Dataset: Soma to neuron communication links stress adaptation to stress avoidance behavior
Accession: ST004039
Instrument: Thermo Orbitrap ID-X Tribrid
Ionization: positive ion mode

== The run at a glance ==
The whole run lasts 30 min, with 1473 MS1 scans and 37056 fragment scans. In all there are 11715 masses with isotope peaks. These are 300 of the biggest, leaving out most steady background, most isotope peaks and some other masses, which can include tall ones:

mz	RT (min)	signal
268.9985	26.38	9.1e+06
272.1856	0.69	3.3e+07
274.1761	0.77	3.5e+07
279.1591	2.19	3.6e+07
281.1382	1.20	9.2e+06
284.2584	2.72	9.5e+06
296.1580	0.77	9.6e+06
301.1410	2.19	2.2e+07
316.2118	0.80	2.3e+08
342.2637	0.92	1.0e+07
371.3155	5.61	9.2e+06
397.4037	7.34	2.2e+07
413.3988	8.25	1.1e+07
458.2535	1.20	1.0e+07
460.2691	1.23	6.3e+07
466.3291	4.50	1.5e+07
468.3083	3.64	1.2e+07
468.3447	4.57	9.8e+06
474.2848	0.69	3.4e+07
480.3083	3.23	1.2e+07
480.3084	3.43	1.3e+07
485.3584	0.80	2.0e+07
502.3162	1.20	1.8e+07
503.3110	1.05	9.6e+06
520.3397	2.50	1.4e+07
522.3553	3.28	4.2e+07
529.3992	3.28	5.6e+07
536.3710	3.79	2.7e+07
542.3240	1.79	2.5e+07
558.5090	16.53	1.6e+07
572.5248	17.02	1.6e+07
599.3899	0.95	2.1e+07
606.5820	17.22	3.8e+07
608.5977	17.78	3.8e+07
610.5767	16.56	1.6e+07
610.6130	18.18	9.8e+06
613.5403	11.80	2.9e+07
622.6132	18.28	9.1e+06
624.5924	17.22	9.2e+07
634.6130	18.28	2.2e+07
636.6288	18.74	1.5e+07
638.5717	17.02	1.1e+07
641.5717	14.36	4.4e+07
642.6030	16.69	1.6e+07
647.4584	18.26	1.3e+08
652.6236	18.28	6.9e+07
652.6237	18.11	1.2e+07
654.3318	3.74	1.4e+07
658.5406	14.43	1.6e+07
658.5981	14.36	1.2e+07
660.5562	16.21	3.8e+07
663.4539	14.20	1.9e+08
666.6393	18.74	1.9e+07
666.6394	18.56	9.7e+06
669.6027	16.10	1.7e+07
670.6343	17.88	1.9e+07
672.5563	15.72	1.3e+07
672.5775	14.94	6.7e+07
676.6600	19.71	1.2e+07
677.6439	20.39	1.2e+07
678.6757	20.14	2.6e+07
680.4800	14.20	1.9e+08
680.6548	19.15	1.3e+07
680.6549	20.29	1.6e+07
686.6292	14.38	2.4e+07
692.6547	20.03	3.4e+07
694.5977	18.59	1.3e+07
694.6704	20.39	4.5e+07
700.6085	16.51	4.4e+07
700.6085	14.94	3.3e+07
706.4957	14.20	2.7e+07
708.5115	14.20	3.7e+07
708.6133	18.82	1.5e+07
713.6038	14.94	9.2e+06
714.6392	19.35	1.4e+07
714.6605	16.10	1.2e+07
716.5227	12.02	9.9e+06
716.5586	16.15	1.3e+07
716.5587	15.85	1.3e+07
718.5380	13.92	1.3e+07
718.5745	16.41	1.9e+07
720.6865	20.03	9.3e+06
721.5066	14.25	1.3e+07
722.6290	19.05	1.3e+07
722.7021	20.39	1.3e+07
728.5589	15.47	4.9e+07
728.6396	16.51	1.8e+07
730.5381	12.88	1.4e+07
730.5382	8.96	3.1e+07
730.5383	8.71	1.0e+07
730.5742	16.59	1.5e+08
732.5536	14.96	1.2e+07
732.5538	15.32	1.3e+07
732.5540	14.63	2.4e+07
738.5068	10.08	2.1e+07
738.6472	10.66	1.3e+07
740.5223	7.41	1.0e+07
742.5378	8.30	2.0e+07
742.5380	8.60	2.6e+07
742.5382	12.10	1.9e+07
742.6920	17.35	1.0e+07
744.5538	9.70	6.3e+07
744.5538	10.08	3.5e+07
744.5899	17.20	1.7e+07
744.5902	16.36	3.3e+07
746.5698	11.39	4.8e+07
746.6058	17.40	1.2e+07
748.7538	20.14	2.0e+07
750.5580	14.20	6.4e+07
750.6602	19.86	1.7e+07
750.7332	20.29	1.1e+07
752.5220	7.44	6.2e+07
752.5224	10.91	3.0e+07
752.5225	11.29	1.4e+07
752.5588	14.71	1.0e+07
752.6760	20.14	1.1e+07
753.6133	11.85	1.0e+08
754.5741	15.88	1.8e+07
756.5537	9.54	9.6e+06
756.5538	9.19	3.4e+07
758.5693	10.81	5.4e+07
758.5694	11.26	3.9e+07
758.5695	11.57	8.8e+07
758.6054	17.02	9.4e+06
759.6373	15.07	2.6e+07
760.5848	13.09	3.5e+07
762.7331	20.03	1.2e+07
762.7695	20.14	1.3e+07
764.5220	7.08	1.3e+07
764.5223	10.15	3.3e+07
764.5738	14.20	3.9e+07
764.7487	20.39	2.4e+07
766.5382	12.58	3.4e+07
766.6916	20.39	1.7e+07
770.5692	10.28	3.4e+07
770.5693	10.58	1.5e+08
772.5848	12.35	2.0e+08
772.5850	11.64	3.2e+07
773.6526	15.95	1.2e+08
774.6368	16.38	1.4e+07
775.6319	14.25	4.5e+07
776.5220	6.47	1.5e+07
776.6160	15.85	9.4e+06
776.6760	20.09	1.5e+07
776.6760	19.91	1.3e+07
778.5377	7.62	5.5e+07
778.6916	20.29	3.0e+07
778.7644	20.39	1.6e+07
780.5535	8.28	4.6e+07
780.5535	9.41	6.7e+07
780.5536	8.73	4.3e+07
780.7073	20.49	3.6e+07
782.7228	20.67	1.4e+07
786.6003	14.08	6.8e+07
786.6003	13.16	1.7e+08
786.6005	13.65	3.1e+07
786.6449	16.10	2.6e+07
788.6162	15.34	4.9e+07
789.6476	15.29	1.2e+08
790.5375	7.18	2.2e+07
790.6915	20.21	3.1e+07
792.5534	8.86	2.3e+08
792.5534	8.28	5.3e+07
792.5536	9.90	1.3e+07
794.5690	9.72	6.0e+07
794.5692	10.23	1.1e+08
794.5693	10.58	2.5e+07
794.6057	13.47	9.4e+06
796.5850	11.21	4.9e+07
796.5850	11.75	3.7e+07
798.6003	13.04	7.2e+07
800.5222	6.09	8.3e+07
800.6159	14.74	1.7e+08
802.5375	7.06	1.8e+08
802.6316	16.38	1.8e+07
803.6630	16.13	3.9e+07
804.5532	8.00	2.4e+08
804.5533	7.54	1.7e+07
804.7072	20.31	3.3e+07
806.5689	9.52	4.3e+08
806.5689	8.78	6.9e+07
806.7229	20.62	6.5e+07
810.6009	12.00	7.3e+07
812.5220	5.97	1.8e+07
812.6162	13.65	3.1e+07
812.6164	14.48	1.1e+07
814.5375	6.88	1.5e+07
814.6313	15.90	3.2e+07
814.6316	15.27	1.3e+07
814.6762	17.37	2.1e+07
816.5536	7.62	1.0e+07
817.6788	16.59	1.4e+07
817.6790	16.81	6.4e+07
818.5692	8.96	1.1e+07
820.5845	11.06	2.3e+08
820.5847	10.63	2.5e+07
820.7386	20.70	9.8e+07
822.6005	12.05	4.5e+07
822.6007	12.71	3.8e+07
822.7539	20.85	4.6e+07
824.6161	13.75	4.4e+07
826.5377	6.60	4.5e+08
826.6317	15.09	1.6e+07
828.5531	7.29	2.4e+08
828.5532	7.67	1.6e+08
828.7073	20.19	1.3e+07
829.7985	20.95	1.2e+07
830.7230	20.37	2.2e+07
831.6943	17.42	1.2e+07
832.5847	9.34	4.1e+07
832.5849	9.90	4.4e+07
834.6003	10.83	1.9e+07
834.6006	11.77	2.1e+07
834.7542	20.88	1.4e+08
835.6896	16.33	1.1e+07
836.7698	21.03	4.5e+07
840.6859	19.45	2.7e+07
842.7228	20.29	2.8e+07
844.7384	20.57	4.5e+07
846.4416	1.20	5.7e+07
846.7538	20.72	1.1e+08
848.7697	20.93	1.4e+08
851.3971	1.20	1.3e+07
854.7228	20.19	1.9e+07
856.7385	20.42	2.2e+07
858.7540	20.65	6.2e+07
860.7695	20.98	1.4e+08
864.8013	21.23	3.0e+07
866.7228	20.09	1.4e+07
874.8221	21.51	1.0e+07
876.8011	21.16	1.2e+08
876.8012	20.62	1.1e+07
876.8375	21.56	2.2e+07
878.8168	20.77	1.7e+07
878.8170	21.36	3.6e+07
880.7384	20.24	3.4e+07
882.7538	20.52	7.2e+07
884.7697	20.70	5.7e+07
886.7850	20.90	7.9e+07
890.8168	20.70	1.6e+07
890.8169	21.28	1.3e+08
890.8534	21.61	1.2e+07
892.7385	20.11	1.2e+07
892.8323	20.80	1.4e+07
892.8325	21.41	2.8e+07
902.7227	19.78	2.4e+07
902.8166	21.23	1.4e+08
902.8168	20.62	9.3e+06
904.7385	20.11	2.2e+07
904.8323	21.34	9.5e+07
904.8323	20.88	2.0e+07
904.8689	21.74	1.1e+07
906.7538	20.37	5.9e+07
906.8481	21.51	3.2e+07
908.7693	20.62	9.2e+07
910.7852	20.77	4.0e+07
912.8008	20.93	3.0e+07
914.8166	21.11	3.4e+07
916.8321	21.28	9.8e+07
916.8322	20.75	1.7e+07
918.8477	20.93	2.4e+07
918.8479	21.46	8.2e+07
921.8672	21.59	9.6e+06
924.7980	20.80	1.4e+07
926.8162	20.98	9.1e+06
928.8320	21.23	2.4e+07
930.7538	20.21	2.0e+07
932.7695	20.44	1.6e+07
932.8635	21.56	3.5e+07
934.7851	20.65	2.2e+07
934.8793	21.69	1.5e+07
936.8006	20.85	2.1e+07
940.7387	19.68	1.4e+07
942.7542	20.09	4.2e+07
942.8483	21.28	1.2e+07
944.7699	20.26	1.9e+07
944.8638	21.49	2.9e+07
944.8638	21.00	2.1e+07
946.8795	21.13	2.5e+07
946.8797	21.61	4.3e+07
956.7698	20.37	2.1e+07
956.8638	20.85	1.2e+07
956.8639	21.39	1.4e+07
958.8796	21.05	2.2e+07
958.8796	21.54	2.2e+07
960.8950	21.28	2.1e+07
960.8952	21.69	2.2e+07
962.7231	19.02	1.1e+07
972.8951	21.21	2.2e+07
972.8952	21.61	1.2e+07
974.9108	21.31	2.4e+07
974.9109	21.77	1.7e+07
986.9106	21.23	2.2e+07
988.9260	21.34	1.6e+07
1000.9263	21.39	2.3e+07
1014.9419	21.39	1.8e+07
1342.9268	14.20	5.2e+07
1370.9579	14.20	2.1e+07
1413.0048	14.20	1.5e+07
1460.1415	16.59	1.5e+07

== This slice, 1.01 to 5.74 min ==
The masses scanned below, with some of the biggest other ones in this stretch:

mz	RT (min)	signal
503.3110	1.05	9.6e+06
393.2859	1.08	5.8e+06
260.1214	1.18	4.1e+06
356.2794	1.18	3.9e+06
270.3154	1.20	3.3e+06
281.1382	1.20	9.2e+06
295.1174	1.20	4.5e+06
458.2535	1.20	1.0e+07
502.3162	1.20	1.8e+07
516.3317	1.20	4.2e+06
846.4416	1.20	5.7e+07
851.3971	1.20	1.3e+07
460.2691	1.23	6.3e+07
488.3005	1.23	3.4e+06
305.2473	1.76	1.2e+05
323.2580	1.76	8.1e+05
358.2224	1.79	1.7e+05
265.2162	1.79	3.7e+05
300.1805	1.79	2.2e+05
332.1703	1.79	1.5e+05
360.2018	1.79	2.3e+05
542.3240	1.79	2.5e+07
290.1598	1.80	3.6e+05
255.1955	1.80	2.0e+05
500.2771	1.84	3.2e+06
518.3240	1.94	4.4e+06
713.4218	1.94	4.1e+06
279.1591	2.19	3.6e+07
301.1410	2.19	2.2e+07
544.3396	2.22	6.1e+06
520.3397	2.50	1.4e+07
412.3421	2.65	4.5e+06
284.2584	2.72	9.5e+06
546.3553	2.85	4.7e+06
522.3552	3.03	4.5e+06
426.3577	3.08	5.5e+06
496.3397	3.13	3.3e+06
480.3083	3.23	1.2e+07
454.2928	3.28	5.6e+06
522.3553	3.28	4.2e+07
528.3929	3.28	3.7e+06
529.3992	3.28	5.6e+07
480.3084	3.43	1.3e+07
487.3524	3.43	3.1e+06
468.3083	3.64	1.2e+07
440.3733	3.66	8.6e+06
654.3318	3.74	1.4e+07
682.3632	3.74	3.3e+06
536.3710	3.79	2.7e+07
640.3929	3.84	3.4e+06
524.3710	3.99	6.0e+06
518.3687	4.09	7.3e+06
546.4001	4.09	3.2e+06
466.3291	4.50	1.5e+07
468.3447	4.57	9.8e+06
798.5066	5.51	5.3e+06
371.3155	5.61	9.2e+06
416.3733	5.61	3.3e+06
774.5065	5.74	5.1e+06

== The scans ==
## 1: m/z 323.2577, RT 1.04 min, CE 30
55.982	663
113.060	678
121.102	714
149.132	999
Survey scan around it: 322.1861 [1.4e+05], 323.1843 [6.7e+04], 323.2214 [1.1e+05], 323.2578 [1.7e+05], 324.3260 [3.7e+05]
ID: The ion is C20H35O3+.
Candidates for C20H34O3 [M+H]+, with the chance of each: Cyclooctatin, CC(C)C1CCC2(C)CC3C(CO)CC(O)C3C(C)(O)CC=C12 (0.05); 3,7,11-trimethyl-12-(oxan-2-yloxy)dodeca-1,6,10-trien-3-ol, C=CC(C)(O)CCC=C(C)CCC=C(C)COC1CCCCO1 (0.05); [1-(1-adamantylmethoxy)-2-methylpropyl] 2-methylbutanoate, CCC(C)C(=O)OC(OCC12CC3CC(CC(C3)C1)C2)C(C)C (0.04); not listed (0.86)
Peaks: 113.060 = C6H9O2+; 121.102 = C9H13+; 149.132 = C11H17+

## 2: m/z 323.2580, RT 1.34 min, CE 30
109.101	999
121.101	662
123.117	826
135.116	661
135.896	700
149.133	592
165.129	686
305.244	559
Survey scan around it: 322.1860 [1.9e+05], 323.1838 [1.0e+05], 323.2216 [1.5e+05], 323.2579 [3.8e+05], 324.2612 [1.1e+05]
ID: The ion is C20H35O3+.
Peaks: 109.101 = C8H13+; 121.101 = C9H13+; 123.117 = C9H15+; 135.116 = C10H15+; 149.133 = C11H17+

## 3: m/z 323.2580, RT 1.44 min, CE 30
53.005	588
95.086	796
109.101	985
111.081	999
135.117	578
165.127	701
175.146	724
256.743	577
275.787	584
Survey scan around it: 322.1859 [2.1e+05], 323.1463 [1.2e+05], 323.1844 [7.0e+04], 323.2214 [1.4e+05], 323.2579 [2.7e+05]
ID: Tentative composition C20H35O3+. The spectrum may be mixed.
Candidates for C20H34O3 [M+H]+, with the chance of each: C=CC(C)(O)CC(O)C=C(C)CC(O)C=C(C)CCC=C(C)C (0.16); CC(C)=CCC(O)C(C)=CCCC(=CCCC(C)=CCO)CO (0.13); CC(=CCOC1CCCCO1)CCC=C(C)CCC1OC1(C)C (0.04); not listed (0.67)
Peaks: 95.086 = C7H11+; 109.101 = C8H13+; 111.081 = C7H11O+; 135.117 = C10H15+; 165.127 = C11H17O+

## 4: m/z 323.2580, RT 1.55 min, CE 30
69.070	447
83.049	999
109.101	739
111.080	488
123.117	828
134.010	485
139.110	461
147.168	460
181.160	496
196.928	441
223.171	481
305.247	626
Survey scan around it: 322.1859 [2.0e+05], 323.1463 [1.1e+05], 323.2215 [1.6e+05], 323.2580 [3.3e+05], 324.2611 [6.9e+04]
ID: The ion is C20H35O3+.
Peaks: 69.070 = C5H9+; 83.049 = C5H7O+; 109.101 = C8H13+; 111.080 = C7H11O+; 123.117 = C9H15+; 305.247 = C20H33O2+ (loss of H2O)

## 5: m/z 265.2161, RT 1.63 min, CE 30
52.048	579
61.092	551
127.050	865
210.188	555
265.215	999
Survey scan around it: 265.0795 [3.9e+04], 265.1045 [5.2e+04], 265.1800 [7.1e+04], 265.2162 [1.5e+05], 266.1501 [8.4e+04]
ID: Tentative composition C17H29O2+. This scan alone may not settle the call. Some main peaks are unassigned, so the spectrum may be mixed. The spectrum may be mixed.

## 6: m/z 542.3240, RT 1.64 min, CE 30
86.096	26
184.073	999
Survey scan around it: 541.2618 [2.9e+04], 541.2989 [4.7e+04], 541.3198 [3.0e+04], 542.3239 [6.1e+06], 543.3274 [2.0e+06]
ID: Likely the lipid LPC 20:5 (C28H48NO7P, [M+H]+).
Peaks: 184.073 = C5H15NO4P+

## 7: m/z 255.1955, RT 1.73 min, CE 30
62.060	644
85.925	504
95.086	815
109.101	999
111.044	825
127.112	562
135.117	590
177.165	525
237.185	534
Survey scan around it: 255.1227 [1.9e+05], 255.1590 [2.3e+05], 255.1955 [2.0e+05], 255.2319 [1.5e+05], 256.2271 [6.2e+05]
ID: The ion is C15H27O3+.
Peaks: 95.086 = C7H11+; 109.101 = C8H13+; 111.044 = C6H7O2+; 127.112 = C8H15O+; 135.117 = C10H15+; 237.185 = C15H25O2+ (loss of H2O)

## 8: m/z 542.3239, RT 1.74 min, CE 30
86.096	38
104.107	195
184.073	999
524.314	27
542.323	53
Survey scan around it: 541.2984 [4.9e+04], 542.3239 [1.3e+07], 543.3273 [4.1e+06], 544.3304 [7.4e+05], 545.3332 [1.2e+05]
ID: [M+H]+ of LPC 20:5, C28H48NO7P (rule-based lipid annotation). Double-bond position and branching are not determined.
Peaks: 104.107 = C5H14NO+; 184.073 = C5H15NO4P+; 542.323 = precursor

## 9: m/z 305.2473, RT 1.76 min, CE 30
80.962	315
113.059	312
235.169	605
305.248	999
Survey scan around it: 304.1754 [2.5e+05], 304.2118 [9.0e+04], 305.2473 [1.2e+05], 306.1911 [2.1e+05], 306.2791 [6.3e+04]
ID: The ion is C20H33O2+.
Peaks: 113.059 = C6H9O2+; 235.169 = C15H23O2+ (loss of C5H10); 305.248 = precursor

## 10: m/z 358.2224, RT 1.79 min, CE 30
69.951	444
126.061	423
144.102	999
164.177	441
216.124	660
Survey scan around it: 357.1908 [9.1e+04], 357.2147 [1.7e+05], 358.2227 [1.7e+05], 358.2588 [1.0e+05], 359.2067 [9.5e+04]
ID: Tentative composition C18H32NO6+. The spectrum may be mixed.

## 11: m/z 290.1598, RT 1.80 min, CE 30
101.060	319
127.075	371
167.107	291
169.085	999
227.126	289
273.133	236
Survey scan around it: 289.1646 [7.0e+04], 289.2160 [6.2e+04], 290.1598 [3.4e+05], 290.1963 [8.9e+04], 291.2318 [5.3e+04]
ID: C13H24NO6+; most likely C13H20O6 as [M+NH4]+. No structure assigned.
Peaks: 101.060 = C5H9O2+; 127.075 = C7H11O2+; 167.107 = C10H15O2+; 169.085 = C9H13O3+; 273.133 = C13H21O6+ (loss of NH3)

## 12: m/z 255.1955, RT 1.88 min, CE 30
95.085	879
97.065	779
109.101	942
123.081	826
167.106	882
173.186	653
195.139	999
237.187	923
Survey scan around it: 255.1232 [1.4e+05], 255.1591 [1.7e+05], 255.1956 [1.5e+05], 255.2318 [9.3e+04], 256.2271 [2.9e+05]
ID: C15H27O3+; most likely C15H26O3 as [M+H]+. No structure assigned.
Peaks: 95.085 = C7H11+; 97.065 = C6H9O+; 109.101 = C8H13+; 123.081 = C8H11O+; 167.106 = C10H15O2+ (loss of C5H12O); 195.139 = C12H19O2+ (loss of C3H8O)

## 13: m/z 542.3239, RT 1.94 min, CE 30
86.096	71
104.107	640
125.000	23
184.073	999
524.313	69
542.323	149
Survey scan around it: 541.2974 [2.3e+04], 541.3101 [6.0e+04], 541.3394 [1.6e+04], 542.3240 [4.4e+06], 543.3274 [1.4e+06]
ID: LPC 20:5, C28H48NO7P, [M+H]+; lysophosphatidylcholine by its class-specific fragments.
Peaks: 86.096 = C5H12N+; 104.107 = C5H14NO+; 184.073 = C5H15NO4P+; 524.313 = C28H47NO6P+ (loss of H2O); 542.323 = precursor

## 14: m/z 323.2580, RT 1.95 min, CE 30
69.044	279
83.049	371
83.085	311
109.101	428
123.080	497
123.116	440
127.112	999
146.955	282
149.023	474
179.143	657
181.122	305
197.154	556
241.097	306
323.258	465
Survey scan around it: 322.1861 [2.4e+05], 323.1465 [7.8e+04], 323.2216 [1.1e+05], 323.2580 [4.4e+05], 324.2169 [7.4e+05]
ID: Tentative composition C20H35O3+.
Peaks: 83.049 = C5H7O+; 83.085 = C6H11+; 109.101 = C8H13+; 123.080 = C8H11O+; 123.116 = C9H15+; 127.112 = C8H15O+; 179.143 = C12H19O+; 181.122 = C11H17O2+; 197.154 = C12H21O2+; 323.258 = precursor

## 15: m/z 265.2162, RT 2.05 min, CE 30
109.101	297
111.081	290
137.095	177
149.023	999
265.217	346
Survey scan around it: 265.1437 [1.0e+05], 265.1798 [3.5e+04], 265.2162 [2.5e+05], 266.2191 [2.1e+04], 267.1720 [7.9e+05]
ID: The ion is C17H29O2+. This scan alone may not settle the call.

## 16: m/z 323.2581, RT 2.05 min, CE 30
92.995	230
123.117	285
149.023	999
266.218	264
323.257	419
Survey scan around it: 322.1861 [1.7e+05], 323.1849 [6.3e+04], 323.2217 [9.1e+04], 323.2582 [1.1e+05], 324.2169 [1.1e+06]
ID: The ion is C20H35O3+. The spectrum may be mixed.

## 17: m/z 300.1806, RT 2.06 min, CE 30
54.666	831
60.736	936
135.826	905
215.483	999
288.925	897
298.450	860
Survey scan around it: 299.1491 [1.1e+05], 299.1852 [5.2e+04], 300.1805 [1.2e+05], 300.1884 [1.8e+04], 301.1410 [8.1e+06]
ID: Tentative composition C15H26NO5+. This scan alone may not settle the call. Some main peaks are unassigned, so the spectrum may be mixed.

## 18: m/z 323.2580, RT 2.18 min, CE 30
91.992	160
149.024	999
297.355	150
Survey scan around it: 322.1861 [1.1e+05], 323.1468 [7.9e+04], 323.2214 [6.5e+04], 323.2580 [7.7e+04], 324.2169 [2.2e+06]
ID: The ion is C20H35O3+. This scan alone may not settle the call. The spectrum may be mixed.

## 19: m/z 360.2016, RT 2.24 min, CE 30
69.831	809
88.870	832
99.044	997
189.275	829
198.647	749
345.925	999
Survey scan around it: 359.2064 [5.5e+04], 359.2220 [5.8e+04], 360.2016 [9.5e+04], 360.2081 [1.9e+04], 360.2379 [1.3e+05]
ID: Tentative composition C17H30NO7+. This scan alone may not settle the call. Some main peaks are unassigned, so the spectrum may be mixed. The spectrum may be mixed.

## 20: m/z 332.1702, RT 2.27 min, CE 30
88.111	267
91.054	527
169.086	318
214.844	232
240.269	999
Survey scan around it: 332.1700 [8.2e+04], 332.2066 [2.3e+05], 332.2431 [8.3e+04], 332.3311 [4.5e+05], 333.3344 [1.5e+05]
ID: By mass alone: 91.054 C7H7+, 88.111 C5H14N+. Often a marker: 91.054 (benzyl or tropylium); isomers are possible. The spectrum may be mixed.

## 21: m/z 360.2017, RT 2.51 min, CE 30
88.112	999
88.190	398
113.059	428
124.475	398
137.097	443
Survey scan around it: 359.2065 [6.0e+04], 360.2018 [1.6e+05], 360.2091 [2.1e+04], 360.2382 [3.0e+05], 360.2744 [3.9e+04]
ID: Tentative composition C17H30NO7+. This scan alone may not settle the call. The spectrum may be mixed.
Peaks: 88.112 = C5H14N+; 113.059 = C6H9O2+; 137.097 = C9H13O+

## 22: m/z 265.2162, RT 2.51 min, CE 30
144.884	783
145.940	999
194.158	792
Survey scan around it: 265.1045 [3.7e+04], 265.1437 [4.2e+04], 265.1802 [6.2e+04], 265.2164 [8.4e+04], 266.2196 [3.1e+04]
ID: The ion is C17H29O2+. Possibly formed in the source. Some main peaks are unassigned, so the spectrum may be mixed. The spectrum may be mixed.

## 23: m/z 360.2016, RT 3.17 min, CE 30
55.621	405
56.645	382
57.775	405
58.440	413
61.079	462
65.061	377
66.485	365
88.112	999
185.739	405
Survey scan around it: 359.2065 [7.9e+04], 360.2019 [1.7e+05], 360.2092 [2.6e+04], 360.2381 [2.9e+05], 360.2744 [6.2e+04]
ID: Tentative composition C17H30NO7+. Another ion of the same compound would help confirm this. Some main peaks are unassigned, so the spectrum may be mixed. The spectrum may be mixed.

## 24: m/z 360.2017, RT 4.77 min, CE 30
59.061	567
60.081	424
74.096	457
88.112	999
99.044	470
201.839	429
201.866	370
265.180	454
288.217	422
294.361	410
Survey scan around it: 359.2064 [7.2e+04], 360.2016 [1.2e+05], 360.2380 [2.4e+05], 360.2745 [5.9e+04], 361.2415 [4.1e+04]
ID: Tentative composition C17H30NO7+. Another ion of the same compound would help confirm this. The spectrum may be mixed.
Peaks: 60.081 = C3H10N+; 74.096 = C4H12N+; 88.112 = C5H14N+; 99.044 = C5H7O2+; 265.180 = C16H25O3+ (loss of CH5NO4); 288.217 = C15H30NO4+ (loss of C2O3)

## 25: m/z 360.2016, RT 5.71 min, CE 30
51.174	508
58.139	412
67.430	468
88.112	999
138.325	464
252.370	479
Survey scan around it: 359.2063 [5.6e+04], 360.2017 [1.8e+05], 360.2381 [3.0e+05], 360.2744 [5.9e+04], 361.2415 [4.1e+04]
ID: Tentative composition C17H30NO7+. This scan alone may not settle the call. Some main peaks are unassigned, so the spectrum may be mixed. The spectrum may be mixed.

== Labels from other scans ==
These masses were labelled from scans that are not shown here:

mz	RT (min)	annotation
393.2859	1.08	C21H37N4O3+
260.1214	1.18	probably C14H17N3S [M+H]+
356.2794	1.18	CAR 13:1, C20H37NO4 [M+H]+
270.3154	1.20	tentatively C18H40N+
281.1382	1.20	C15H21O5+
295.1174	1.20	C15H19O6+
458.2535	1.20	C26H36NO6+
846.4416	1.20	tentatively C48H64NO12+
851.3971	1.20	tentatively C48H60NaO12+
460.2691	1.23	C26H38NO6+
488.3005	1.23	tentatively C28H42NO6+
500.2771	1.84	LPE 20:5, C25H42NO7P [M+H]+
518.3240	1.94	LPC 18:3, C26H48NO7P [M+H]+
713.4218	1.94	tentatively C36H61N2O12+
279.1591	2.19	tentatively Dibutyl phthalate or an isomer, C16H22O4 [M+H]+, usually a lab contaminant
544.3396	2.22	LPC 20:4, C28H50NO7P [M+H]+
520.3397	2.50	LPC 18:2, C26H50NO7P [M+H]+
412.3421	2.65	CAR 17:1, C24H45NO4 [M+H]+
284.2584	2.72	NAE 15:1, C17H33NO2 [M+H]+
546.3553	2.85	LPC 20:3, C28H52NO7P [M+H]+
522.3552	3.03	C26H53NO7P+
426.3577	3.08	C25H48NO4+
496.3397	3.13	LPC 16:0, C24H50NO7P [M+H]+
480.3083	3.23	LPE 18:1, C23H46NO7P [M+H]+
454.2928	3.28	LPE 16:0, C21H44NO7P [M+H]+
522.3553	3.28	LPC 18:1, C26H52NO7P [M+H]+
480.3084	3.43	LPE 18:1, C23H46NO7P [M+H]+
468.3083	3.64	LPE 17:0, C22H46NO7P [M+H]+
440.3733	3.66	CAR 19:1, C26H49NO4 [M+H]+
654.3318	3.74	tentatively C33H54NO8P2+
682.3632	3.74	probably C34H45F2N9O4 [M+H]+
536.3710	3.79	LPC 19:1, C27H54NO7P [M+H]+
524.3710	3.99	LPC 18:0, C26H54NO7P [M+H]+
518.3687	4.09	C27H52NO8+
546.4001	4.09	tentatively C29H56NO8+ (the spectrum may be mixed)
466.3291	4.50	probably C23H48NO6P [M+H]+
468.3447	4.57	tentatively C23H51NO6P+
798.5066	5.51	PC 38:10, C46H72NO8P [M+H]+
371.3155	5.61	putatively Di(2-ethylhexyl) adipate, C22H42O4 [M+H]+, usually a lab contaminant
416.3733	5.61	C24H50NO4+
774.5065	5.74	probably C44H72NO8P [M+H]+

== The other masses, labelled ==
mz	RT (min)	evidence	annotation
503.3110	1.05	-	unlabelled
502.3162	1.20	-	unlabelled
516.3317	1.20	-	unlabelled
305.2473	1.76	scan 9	C20H33O2+
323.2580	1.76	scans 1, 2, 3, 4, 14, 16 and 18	C20H35O3+
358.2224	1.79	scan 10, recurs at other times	tentatively C18H32NO6+ (the spectrum may be mixed) (perhaps background, or a peak's tail)
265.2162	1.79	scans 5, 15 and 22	tentatively C17H29O2+ (the spectrum may be mixed)
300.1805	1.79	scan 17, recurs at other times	tentatively C15H26NO5+ (the spectrum may be mixed) (perhaps background, or a peak's tail)
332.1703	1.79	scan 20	unlabelled
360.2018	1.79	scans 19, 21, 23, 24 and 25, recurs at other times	tentatively C17H30NO7+ (the spectrum may be mixed) (perhaps background, or a peak's tail)
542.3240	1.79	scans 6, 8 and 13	likely LPC 20:5, C28H48NO7P [M+H]+
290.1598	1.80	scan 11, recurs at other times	probably C13H20O6 [M+NH4]+ (perhaps background, or a peak's tail)
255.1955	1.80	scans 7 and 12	probably C15H26O3 [M+H]+
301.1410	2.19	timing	probably [M+Na]+ of the molecule that gives 279.1591 (tentatively Dibutyl phthalate or an isomer), usually a lab contaminant
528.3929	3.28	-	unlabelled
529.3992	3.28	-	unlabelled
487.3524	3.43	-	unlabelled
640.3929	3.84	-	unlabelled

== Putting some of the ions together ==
- At 2.19 min, 2 masses probably come from one molecule, tentatively Dibutyl phthalate or an isomer (C16H22O4), usually a lab contaminant: 279.1591 [M+H]+ and 301.1410 [M+Na]+.